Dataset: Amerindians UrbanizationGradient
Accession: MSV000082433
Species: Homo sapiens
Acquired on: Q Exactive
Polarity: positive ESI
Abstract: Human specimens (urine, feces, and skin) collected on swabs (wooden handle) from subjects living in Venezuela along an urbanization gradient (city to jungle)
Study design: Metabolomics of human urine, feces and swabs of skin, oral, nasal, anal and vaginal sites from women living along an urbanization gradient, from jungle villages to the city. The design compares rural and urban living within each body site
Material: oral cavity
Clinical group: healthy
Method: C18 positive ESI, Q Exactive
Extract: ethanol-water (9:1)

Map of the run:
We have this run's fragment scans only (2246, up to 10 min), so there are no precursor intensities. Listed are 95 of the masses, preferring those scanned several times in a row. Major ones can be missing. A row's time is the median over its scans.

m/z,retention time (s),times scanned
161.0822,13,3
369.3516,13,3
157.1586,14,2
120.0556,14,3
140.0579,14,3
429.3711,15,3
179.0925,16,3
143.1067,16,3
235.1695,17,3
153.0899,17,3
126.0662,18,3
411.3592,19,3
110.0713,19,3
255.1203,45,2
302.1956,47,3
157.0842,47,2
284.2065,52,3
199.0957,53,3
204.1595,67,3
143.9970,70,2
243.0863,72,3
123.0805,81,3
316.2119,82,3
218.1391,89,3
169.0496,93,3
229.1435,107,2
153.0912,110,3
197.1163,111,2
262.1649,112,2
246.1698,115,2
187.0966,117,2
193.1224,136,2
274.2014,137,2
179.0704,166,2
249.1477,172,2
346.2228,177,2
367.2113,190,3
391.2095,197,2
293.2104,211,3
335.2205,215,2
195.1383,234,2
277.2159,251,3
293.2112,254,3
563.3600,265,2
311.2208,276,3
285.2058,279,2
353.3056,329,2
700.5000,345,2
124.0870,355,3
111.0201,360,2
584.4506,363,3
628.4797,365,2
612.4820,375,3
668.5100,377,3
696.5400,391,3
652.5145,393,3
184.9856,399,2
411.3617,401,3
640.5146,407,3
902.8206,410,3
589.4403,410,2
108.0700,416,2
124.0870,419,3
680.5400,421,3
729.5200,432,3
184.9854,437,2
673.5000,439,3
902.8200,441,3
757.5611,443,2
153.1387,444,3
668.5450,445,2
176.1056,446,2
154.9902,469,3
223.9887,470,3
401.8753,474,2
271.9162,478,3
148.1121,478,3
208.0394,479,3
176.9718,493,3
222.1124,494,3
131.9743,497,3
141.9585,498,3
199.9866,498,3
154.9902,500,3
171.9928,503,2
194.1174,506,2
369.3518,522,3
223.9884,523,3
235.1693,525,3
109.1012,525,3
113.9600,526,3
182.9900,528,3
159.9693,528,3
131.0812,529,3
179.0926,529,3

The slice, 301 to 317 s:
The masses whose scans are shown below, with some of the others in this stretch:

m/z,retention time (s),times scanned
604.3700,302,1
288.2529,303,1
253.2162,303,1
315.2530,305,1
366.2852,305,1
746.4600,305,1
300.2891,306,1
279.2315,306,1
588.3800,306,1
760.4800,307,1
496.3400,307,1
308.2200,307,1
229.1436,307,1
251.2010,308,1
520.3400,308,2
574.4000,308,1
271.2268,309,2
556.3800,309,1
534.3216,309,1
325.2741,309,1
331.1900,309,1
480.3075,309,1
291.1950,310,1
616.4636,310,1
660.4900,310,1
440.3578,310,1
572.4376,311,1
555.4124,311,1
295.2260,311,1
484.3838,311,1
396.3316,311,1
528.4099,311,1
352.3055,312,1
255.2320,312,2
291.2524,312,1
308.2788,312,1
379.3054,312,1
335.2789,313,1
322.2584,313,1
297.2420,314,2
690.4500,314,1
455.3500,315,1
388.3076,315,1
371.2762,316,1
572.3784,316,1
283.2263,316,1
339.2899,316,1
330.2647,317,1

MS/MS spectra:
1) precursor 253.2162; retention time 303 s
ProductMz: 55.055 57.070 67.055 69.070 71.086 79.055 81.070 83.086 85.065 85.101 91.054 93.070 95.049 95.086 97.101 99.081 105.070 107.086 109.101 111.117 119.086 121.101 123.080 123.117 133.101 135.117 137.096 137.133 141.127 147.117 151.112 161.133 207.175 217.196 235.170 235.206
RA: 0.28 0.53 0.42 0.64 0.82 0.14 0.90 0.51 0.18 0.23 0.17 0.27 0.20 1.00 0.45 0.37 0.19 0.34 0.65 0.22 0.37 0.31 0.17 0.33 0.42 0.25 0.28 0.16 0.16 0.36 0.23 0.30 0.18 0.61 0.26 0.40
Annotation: Level 3: related to FA 18:1, with -C2H6 (-30.0470 Da). 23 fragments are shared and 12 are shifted. Ion C16H29O2+, neutral C16H28O2. The link is tentative.
Annotated peaks: 55.055: C4H7+; 57.070: C4H9+; 67.055: C5H7+; 69.070: C5H9+; 71.086: C5H11+; 79.055: C6H7+; 81.070: C6H9+; 83.086: C6H11+; 85.065: C5H9O+; 85.101: C6H13+; 91.054: C7H7+; 93.070: C7H9+; 95.049: C6H7O+; 95.086: C7H11+; 97.101: C7H13+; 99.081: C6H11O+; 105.070: C8H9+; 107.086: C8H11+; 109.101: C8H13+; 111.117: C8H15+; 119.086: C9H11+; 123.117: C9H15+; 135.117: C10H15+; 137.096: C9H13O+; 137.133: C10H17+; 141.127: C9H17O+; 217.196: C16H25+ (loss of 2 H2O); 235.206: C16H27O+ (loss of H2O)

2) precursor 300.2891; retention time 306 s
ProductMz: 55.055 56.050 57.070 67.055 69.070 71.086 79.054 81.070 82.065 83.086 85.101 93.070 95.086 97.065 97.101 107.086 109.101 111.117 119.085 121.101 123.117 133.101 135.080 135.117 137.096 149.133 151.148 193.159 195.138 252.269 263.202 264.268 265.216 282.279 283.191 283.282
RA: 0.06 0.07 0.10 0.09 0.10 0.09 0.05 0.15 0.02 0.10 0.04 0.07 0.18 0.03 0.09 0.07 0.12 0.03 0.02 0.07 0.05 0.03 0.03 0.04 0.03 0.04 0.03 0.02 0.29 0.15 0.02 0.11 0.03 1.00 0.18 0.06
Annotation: C18H38NO2+; most likely C18H37NO2 as [M+H]+. No structure assigned. (p = 1.00).
Annotated peaks: 55.055: C4H7+; 56.050: C3H6N+; 57.070: C4H9+; 67.055: C5H7+; 69.070: C5H9+; 71.086: C5H11+; 79.054: C6H7+; 81.070: C6H9+; 83.086: C6H11+; 93.070: C7H9+; 95.086: C7H11+; 97.101: C7H13+; 107.086: C8H11+; 109.101: C8H13+; 123.117: C9H15+; 135.117: C10H15+; 252.269: C17H34N+ (loss of CH4O2); 264.268: C18H34N+ (loss of 2 H2O); 282.279: C18H36NO+ (loss of H2O)

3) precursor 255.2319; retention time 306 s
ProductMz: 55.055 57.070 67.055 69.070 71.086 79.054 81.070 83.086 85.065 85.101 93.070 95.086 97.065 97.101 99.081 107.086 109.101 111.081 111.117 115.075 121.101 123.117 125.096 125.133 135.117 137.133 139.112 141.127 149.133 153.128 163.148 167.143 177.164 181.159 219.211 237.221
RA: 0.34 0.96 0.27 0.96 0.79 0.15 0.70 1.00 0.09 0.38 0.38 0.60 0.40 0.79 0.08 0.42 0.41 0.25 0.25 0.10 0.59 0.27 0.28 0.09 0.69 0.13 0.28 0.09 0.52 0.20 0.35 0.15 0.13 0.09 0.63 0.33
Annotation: Ion formula C16H31O2+; adduct and structure open. (p = 1.00). Class: Fatty Acyls.
Annotated peaks: 55.055: C4H7+; 57.070: C4H9+; 67.055: C5H7+; 69.070: C5H9+; 71.086: C5H11+; 79.054: C6H7+; 81.070: C6H9+; 83.086: C6H11+; 85.065: C5H9O+; 85.101: C6H13+; 93.070: C7H9+; 95.086: C7H11+; 97.065: C6H9O+; 97.101: C7H13+; 99.081: C6H11O+; 107.086: C8H11+; 109.101: C8H13+; 111.081: C7H11O+; 111.117: C8H15+; 115.075: C6H11O2+; 123.117: C9H15+; 125.133: C9H17+; 135.117: C10H15+; 137.133: C10H17+; 139.112: C9H15O+; 141.127: C9H17O+; 153.128: C10H17O+; 167.143: C11H19O+ (loss of C5H12O); 177.164: C13H21+; 181.159: C12H21O+ (loss of C4H10O); 219.211: C16H27+ (loss of 2 H2O); 237.221: C16H29O+ (loss of H2O)

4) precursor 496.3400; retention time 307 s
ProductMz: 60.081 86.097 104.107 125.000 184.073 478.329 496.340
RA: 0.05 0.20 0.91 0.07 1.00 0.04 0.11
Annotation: Lipid: LPC 16:0 (C24H50NO7P, [M+H]+).
Annotated peaks: 60.081: C3H10N+; 86.097: C5H12N+; 104.107: C5H14NO+; 125.000: C2H6O4P+; 184.073: C5H15NO4P+; 478.329: C24H49NO6P+ (loss of H2O); 496.340: C24H51NO7P+ (precursor)

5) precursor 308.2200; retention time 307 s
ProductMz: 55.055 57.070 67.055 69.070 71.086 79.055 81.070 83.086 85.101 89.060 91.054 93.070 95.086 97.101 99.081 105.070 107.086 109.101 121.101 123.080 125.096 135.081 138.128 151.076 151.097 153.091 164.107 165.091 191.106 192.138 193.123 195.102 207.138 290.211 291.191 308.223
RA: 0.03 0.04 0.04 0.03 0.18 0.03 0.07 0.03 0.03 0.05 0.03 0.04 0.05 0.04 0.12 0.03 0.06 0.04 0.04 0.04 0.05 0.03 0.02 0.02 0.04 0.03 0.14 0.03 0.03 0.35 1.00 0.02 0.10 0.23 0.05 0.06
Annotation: Ion formula C18H30NO3+; adduct and structure open. (p = 0.99).
Annotated peaks: 57.070: C4H9+; 67.055: C5H7+; 71.086: C5H11+; 81.070: C6H9+; 95.086: C7H11+; 97.101: C7H13+; 99.081: C6H11O+; 107.086: C8H11+; 109.101: C8H13+; 164.107: C10H14NO+; 192.138: C12H18NO+; 193.123: C12H17O2+; 207.138: C13H19O2+; 290.211: C18H28NO2+ (loss of H2O); 308.223: C18H30NO3+ (precursor)

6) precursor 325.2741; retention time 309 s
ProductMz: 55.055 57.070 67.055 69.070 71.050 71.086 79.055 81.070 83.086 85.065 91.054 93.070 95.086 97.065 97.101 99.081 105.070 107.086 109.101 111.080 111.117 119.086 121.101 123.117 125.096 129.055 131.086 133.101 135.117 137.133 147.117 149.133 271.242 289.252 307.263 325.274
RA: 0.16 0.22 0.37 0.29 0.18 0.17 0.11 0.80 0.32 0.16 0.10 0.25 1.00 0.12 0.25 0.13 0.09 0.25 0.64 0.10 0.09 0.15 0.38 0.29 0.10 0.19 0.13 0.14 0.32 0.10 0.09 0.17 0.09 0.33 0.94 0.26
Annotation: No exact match. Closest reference: FA 16:1 ([M+H-H2O]+ 237.2213), shifted by +88.0524 (+C4H8O2). 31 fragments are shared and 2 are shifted. That gives C20H37O3+. The link is tentative.
Annotated peaks: 55.055: C4H7+; 57.070: C4H9+; 67.055: C5H7+; 69.070: C5H9+; 71.050: C4H7O+; 71.086: C5H11+; 79.055: C6H7+; 81.070: C6H9+; 83.086: C6H11+; 85.065: C5H9O+; 93.070: C7H9+; 95.086: C7H11+; 97.065: C6H9O+; 97.101: C7H13+; 99.081: C6H11O+; 105.070: C8H9+; 107.086: C8H11+; 109.101: C8H13+; 111.080: C7H11O+; 111.117: C8H15+; 119.086: C9H11+; 123.117: C9H15+; 135.117: C10H15+; 137.133: C10H17+; 149.133: C11H17+; 307.263: C20H35O2+ (loss of H2O); 325.274: C20H37O3+ (precursor)

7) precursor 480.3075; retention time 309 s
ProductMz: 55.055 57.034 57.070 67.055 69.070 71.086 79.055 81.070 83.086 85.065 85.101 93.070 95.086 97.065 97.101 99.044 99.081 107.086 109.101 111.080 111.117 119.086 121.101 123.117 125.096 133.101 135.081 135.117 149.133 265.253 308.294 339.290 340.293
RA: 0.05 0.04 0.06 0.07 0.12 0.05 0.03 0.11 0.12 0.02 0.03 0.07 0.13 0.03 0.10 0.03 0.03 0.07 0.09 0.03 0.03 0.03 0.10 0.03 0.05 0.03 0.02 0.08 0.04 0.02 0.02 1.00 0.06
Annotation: Fragments are those of a lysophosphatidylethanolamine. Mass fits LPE 18:1, C23H46NO7P, as [M+H]+.
Annotated peaks: 55.055: C4H7+; 57.034: C3H5O+; 57.070: C4H9+; 67.055: C5H7+; 69.070: C5H9+; 71.086: C5H11+; 81.070: C6H9+; 83.086: C6H11+; 93.070: C7H9+; 95.086: C7H11+; 97.101: C7H13+; 107.086: C8H11+; 109.101: C8H13+; 135.117: C10H15+; 339.290: C21H39O3+

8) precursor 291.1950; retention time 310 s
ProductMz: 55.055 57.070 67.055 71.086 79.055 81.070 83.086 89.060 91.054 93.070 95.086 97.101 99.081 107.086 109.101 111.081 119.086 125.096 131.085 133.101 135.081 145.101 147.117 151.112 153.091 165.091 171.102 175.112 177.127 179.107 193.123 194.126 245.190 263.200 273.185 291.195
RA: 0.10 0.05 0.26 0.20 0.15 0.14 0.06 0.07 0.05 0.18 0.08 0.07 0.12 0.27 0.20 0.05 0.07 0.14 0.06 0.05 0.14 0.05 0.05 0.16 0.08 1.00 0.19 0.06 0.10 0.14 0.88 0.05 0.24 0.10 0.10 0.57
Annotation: Ion formula C18H27O3+; adduct and structure open. (p = 0.98).
Annotated peaks: 55.055: C4H7+; 57.070: C4H9+; 67.055: C5H7+; 71.086: C5H11+; 79.055: C6H7+; 81.070: C6H9+; 83.086: C6H11+; 91.054: C7H7+; 93.070: C7H9+; 95.086: C7H11+; 97.101: C7H13+; 99.081: C6H11O+; 107.086: C8H11+; 109.101: C8H13+; 111.081: C7H11O+; 119.086: C9H11+; 131.085: C10H11+; 145.101: C11H13+; 147.117: C11H15+; 151.112: C10H15O+; 153.091: C9H13O2+; 165.091: C10H13O2+; 171.102: C9H15O3+; 175.112: C12H15O+; 177.127: C12H17O+; 179.107: C11H15O2+; 193.123: C12H17O2+ (loss of C6H10O); 245.190: C17H25O+ (loss of CH2O2); 263.200: C17H27O2+ (loss of CO); 273.185: C18H25O2+ (loss of H2O); 291.195: C18H27O3+ (precursor)

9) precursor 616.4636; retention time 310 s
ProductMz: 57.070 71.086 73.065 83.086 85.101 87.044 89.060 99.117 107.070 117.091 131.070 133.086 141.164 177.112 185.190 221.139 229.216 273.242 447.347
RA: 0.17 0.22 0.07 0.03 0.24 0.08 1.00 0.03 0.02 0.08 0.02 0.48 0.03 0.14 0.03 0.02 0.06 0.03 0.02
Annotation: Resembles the [M+NH4]+ spectrum of Polidocanol (CCCCCCCCCCCCOCCOCCOCCOCCOCCOCCOCCOCCOCCO, m/z 600.4681); the precursor differs by +O. 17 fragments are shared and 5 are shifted. So [M+NH4]+ of C30H62O11. Probably an extra oxygen (hydroxylated or oxidized form); the site is not known.
Annotated peaks: 57.070: C4H9+; 71.086: C5H11+; 73.065: C4H9O+; 83.086: C6H11+; 85.101: C6H13+; 87.044: C4H7O2+; 89.060: C4H9O2+; 99.117: C7H15+; 107.070: C4H11O3+; 117.091: C6H13O2+; 131.070: C6H11O3+; 177.112: C8H17O4+; 185.190: C12H25O+; 221.139: C10H21O5+; 229.216: C14H29O2+; 273.242: C16H33O3+

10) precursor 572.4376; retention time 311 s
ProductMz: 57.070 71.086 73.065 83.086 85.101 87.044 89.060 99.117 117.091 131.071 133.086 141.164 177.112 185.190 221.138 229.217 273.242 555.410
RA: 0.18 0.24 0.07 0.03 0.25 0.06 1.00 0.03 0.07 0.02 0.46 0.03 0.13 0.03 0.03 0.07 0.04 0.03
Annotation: [M+NH4]+ of C28H58O10; a weak lead is CCCCCCCCCCOCCOCCOCCOCCOCCOCCOCCOCCOCCO or something close to it. (p = 0.54). Class: Organooxygen compounds.
Annotated peaks: 57.070: C4H9+; 71.086: C5H11+; 73.065: C4H9O+; 85.101: C6H13+; 87.044: C4H7O2+; 89.060: C4H9O2+; 117.091: C6H13O2+; 177.112: C8H17O4+; 229.217: C14H29O2+

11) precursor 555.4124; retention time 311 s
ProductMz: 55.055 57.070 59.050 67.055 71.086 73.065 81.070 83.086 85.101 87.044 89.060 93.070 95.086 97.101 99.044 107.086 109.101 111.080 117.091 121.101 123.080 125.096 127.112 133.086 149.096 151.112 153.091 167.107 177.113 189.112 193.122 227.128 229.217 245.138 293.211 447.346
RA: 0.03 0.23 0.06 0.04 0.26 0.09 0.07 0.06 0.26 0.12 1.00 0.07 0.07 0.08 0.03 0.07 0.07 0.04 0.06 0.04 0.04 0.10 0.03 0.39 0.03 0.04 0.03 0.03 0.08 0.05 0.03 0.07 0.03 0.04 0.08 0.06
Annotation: Elutes with scan 10, and the two masses fit one molecule, C28H58O10, as [M+NH4]+ there and [M+H]+ here. The ion is then C28H59O10+.
Annotated peaks: 57.070: C4H9+; 59.050: C3H7O+; 67.055: C5H7+; 71.086: C5H11+; 73.065: C4H9O+; 81.070: C6H9+; 83.086: C6H11+; 85.101: C6H13+; 87.044: C4H7O2+; 89.060: C4H9O2+; 93.070: C7H9+; 95.086: C7H11+; 97.101: C7H13+; 107.086: C8H11+; 109.101: C8H13+; 117.091: C6H13O2+; 177.113: C8H17O4+; 189.112: C9H17O4+; 227.128: C12H19O4+; 293.211: C18H29O3+
Candidates for C28H58O10 [M+H]+, with the chance of each: CCCCCCCCCCOCCOCCOCCOCCOCCOCCOCCOCCOCCO (52%); CC(C)CCCCCCCOCCOCCOCCOCCOCCOCCOCCOCCOCCO (6%); something else (42%)

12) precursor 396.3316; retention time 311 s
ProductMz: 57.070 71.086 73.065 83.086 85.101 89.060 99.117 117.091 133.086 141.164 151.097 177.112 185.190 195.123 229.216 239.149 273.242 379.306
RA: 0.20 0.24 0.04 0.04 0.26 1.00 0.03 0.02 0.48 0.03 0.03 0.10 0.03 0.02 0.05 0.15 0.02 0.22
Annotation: [M+NH4]+ of C20H42O6; a weak lead is 2-[2-[2-[2-(2-decoxyethoxy)ethoxy]ethoxy]ethoxy]ethanol, CCCCCCCCCCOCCOCCOCCOCCOCCO or something close to it. (p = 0.53). Class: Organooxygen compounds.
Annotated peaks: 57.070: C4H9+; 71.086: C5H11+; 73.065: C4H9O+; 85.101: C6H13+; 89.060: C4H9O2+; 177.112: C8H17O4+; 239.149: C10H23O6+; 379.306: C20H43O6+ (loss of NH3)

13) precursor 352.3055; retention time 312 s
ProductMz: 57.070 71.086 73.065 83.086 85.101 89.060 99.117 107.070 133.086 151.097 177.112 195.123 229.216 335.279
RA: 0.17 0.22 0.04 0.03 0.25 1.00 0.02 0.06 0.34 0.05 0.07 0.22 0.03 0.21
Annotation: C18H42NO5+; most likely C18H38O5 as [M+NH4]+. No structure assigned. (p = 0.97). Class: Organooxygen compounds.
Annotated peaks: 57.070: C4H9+; 71.086: C5H11+; 85.101: C6H13+; 107.070: C4H11O3+; 151.097: C6H15O4+; 195.123: C8H19O5+; 335.279: C18H39O5+ (loss of NH3)
Candidates for C18H38O5 [M+NH4]+, with the chance of each: 2-[2-[2-(2-decoxyethoxy)ethoxy]ethoxy]ethanol, CCCCCCCCCCOCCOCCOCCOCCO (37%); 2-[2-[2-[2-(8-methylnonoxy)ethoxy]ethoxy]ethoxy]ethanol, CC(C)CCCCCCCOCCOCCOCCOCCO (5%); something else (58%)

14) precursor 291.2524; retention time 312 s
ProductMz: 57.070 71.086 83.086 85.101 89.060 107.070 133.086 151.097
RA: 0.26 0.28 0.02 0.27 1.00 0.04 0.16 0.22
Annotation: [M+H]+ of C16H34O4; a weak lead is 2-[2-(2-decoxyethoxy)ethoxy]ethanol, CCCCCCCCCCOCCOCCOCCO or something close to it. (p = 0.54). Class: Organooxygen compounds.
Annotated peaks: 57.070: C4H9+; 71.086: C5H11+; 85.101: C6H13+; 107.070: C4H11O3+; 151.097: C6H15O4+

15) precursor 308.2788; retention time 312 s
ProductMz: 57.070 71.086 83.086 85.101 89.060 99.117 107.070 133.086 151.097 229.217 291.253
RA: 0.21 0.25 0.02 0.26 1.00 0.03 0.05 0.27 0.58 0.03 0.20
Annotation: Appears at about the same time as scan 14, and the two masses fit one molecule, C16H34O4, as [M+H]+ there and [M+NH4]+ here. So this ion is probably C16H38NO4+.
Annotated peaks: 57.070: C4H9+; 71.086: C5H11+; 85.101: C6H13+; 107.070: C4H11O3+; 151.097: C6H15O4+; 291.253: C16H35O4+ (loss of NH3)
Candidates for C16H34O4 [M+NH4]+, with the chance of each: 2-[2-(2-decoxyethoxy)ethoxy]ethanol, CCCCCCCCCCOCCOCCOCCO (49%); 2-[2-[2-(8-methylnonoxy)ethoxy]ethoxy]ethanol, CC(C)CCCCCCCOCCOCCOCCO (14%); 2-[2-[2-(3-methylnonoxy)ethoxy]ethoxy]ethanol, CCCCCCC(C)CCOCCOCCOCCO (6%); 2-[2-[2-(7-methylnonoxy)ethoxy]ethoxy]ethanol, CCC(C)CCCCCCOCCOCCOCCO (4%); something else (27%)

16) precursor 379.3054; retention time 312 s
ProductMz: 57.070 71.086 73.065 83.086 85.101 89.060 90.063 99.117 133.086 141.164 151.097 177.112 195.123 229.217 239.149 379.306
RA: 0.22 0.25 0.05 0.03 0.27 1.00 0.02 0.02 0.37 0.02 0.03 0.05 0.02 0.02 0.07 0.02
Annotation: Comes out with scan 12, and the two masses fit one molecule, C20H42O6, as [M+NH4]+ there and [M+H]+ here. That would make the ion C20H43O6+.
Annotated peaks: 57.070: C4H9+; 71.086: C5H11+; 73.065: C4H9O+; 85.101: C6H13+; 89.060: C4H9O2+; 177.112: C8H17O4+; 239.149: C10H23O6+; 379.306: C20H43O6+ (precursor)

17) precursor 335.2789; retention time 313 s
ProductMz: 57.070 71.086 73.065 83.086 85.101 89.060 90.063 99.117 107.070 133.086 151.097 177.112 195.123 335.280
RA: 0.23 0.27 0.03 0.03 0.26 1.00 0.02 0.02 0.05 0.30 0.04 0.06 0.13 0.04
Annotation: Elutes with scan 13, and together they fit one molecule, C18H38O5, as [M+NH4]+ there and [M+H]+ here. So this ion is probably C18H39O5+.
Annotated peaks: 57.070: C4H9+; 71.086: C5H11+; 85.101: C6H13+; 107.070: C4H11O3+; 195.123: C8H19O5+; 335.280: C18H39O5+ (precursor)

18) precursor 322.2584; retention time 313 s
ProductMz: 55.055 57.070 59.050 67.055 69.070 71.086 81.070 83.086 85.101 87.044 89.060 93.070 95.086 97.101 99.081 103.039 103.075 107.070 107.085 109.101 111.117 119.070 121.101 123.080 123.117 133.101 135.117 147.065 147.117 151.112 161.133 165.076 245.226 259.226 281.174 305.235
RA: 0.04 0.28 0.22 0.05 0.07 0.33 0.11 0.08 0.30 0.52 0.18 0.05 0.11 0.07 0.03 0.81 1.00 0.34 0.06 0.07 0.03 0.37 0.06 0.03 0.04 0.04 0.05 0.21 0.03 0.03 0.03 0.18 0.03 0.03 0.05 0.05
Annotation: C16H36NO5+; most likely C16H32O5 as [M+NH4]+. No structure assigned. (p = 0.97).
Annotated peaks: 55.055: C4H7+; 57.070: C4H9+; 59.050: C3H7O+; 67.055: C5H7+; 69.070: C5H9+; 71.086: C5H11+; 81.070: C6H9+; 83.086: C6H11+; 85.101: C6H13+; 87.044: C4H7O2+; 89.060: C4H9O2+; 93.070: C7H9+; 95.086: C7H11+; 97.101: C7H13+; 103.039: C4H7O3+; 103.075: C5H11O2+; 107.070: C4H11O3+; 107.085: C8H11+; 109.101: C8H13+; 119.070: C5H11O3+; 135.117: C10H15+; 147.065: C6H11O4+; 165.076: C6H13O5+

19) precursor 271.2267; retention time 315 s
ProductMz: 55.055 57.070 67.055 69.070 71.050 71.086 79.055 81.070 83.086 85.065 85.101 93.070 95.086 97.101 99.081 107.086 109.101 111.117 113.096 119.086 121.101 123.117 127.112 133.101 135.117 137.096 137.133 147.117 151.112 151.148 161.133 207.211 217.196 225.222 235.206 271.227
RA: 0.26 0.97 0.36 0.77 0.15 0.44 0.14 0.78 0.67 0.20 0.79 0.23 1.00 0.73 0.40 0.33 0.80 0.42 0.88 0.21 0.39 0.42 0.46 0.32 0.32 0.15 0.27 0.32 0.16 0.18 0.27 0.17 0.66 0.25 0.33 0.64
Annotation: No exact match. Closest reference: FA 16:1 ([M+H]+ 255.2319), shifted by +15.9949 (+O). 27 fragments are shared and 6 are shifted. So [M+H]+ of C16H30O3. The scaffold is a hypothesis.
Annotated peaks: 55.055: C4H7+; 57.070: C4H9+; 67.055: C5H7+; 69.070: C5H9+; 71.050: C4H7O+; 71.086: C5H11+; 79.055: C6H7+; 81.070: C6H9+; 83.086: C6H11+; 85.065: C5H9O+; 85.101: C6H13+; 93.070: C7H9+; 95.086: C7H11+; 97.101: C7H13+; 99.081: C6H11O+; 107.086: C8H11+; 109.101: C8H13+; 111.117: C8H15+; 113.096: C7H13O+; 123.117: C9H15+; 127.112: C8H15O+; 135.117: C10H15+; 137.096: C9H13O+; 137.133: C10H17+; 151.148: C11H19+; 235.206: C16H27O+ (loss of 2 H2O); 271.227: C16H31O3+ (precursor)

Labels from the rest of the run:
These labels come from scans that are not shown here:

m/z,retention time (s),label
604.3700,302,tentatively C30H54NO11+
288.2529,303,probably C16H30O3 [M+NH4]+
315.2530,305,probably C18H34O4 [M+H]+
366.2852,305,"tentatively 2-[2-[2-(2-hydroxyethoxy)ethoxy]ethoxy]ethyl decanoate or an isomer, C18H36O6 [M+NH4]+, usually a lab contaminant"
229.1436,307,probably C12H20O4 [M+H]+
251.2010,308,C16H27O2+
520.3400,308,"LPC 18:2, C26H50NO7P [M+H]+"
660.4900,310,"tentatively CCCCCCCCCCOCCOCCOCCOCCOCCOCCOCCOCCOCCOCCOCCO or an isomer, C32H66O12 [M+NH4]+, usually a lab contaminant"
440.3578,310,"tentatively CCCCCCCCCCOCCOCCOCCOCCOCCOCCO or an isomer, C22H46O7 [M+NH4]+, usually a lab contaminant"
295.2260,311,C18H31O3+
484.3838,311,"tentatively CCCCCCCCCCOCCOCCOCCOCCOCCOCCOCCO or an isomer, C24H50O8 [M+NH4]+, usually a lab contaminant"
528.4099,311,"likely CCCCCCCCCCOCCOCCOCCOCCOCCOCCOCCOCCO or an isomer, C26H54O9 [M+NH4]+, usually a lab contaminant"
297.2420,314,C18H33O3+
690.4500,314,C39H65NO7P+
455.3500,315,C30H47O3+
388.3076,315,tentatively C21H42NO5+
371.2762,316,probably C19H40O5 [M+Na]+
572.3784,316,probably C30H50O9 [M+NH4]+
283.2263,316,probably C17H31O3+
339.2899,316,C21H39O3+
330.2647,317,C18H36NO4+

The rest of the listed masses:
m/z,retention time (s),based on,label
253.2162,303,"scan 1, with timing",probably [M+H-H2O]+ of the molecule that gives 288.2529 (C16H30O3)
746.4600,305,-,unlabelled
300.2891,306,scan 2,probably C18H37NO2 [M+H]+
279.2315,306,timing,probably [M+H-2H2O]+ of the molecule that gives 315.2530 (C18H34O4)
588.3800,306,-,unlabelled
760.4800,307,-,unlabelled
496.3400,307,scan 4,"LPC 16:0, C24H50NO7P [M+H]+"
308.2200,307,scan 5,C18H30NO3+
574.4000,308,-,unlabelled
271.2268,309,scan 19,probably C16H30O3 [M+H]+
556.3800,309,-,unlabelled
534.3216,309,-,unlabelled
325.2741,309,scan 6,C20H37O3+
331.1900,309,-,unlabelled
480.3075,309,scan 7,"LPE 18:1, C23H46NO7P [M+H]+"
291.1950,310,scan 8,C18H27O3+
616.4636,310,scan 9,probably C30H62O11 [M+NH4]+
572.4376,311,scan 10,"tentatively CCCCCCCCCCOCCOCCOCCOCCOCCOCCOCCOCCOCCO or an isomer, C28H58O10 [M+NH4]+, usually a lab contaminant"
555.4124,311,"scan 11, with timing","probably [M+H]+ of the molecule that gives 572.4376 (tentatively CCCCCCCCCCOCCOCCOCCOCCOCCOCCOCCOCCOCCO or an isomer), usually a lab contaminant"
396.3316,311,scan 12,"tentatively 2-[2-[2-[2-(2-decoxyethoxy)ethoxy]ethoxy]ethoxy]ethanol or an isomer, C20H42O6 [M+NH4]+, usually a lab contaminant"
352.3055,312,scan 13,"probably C18H38O5 [M+NH4]+, in a PEG-type series, so probably a contaminant"
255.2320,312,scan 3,C16H31O2+
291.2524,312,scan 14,"tentatively 2-[2-(2-decoxyethoxy)ethoxy]ethanol or an isomer, C16H34O4 [M+H]+, usually a lab contaminant"
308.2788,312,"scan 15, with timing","probably [M+NH4]+ of the molecule that gives 291.2524 (tentatively 2-[2-(2-decoxyethoxy)ethoxy]ethanol or an isomer), usually a lab contaminant"
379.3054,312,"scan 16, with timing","probably [M+H]+ of the molecule that gives 396.3316 (C20H42O6), usually a lab contaminant"
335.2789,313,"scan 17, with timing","probably [M+H]+ of the molecule that gives 352.3055 (C18H38O5), in a PEG-type series, so probably a contaminant"
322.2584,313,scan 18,probably C16H32O5 [M+NH4]+

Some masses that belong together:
- At 303 s, 2 masses probably come from one molecule, C16H30O3: 288.2529 [M+NH4]+ and 253.2162 [M+H-H2O]+.
- At 305 s, 2 masses probably come from one molecule, C18H34O4: 315.2530 [M+H]+ and 279.2315 [M+H-2H2O]+.
- At 311 s, 2 masses probably come from one molecule, tentatively CCCCCCCCCCOCCOCCOCCOCCOCCOCCOCCOCCOCCO or an isomer (C28H58O10), usually a lab contaminant: 572.4376 [M+NH4]+ and 555.4124 [M+H]+.
- At 311 s, 2 masses probably come from one molecule, tentatively 2-[2-[2-[2-(2-decoxyethoxy)ethoxy]ethoxy]ethoxy]ethanol or an isomer (C20H42O6), usually a lab contaminant: 396.3316 [M+NH4]+ and 379.3054 [M+H]+.
- At 312 s, 2 masses probably come from one molecule, C18H38O5, in a PEG-type series, so probably a contaminant: 352.3055 [M+NH4]+ and 335.2789 [M+H]+.
- At 312 s, 2 masses probably come from one molecule, tentatively 2-[2-(2-decoxyethoxy)ethoxy]ethanol or an isomer (C16H34O4), usually a lab contaminant: 291.2524 [M+H]+ and 308.2788 [M+NH4]+.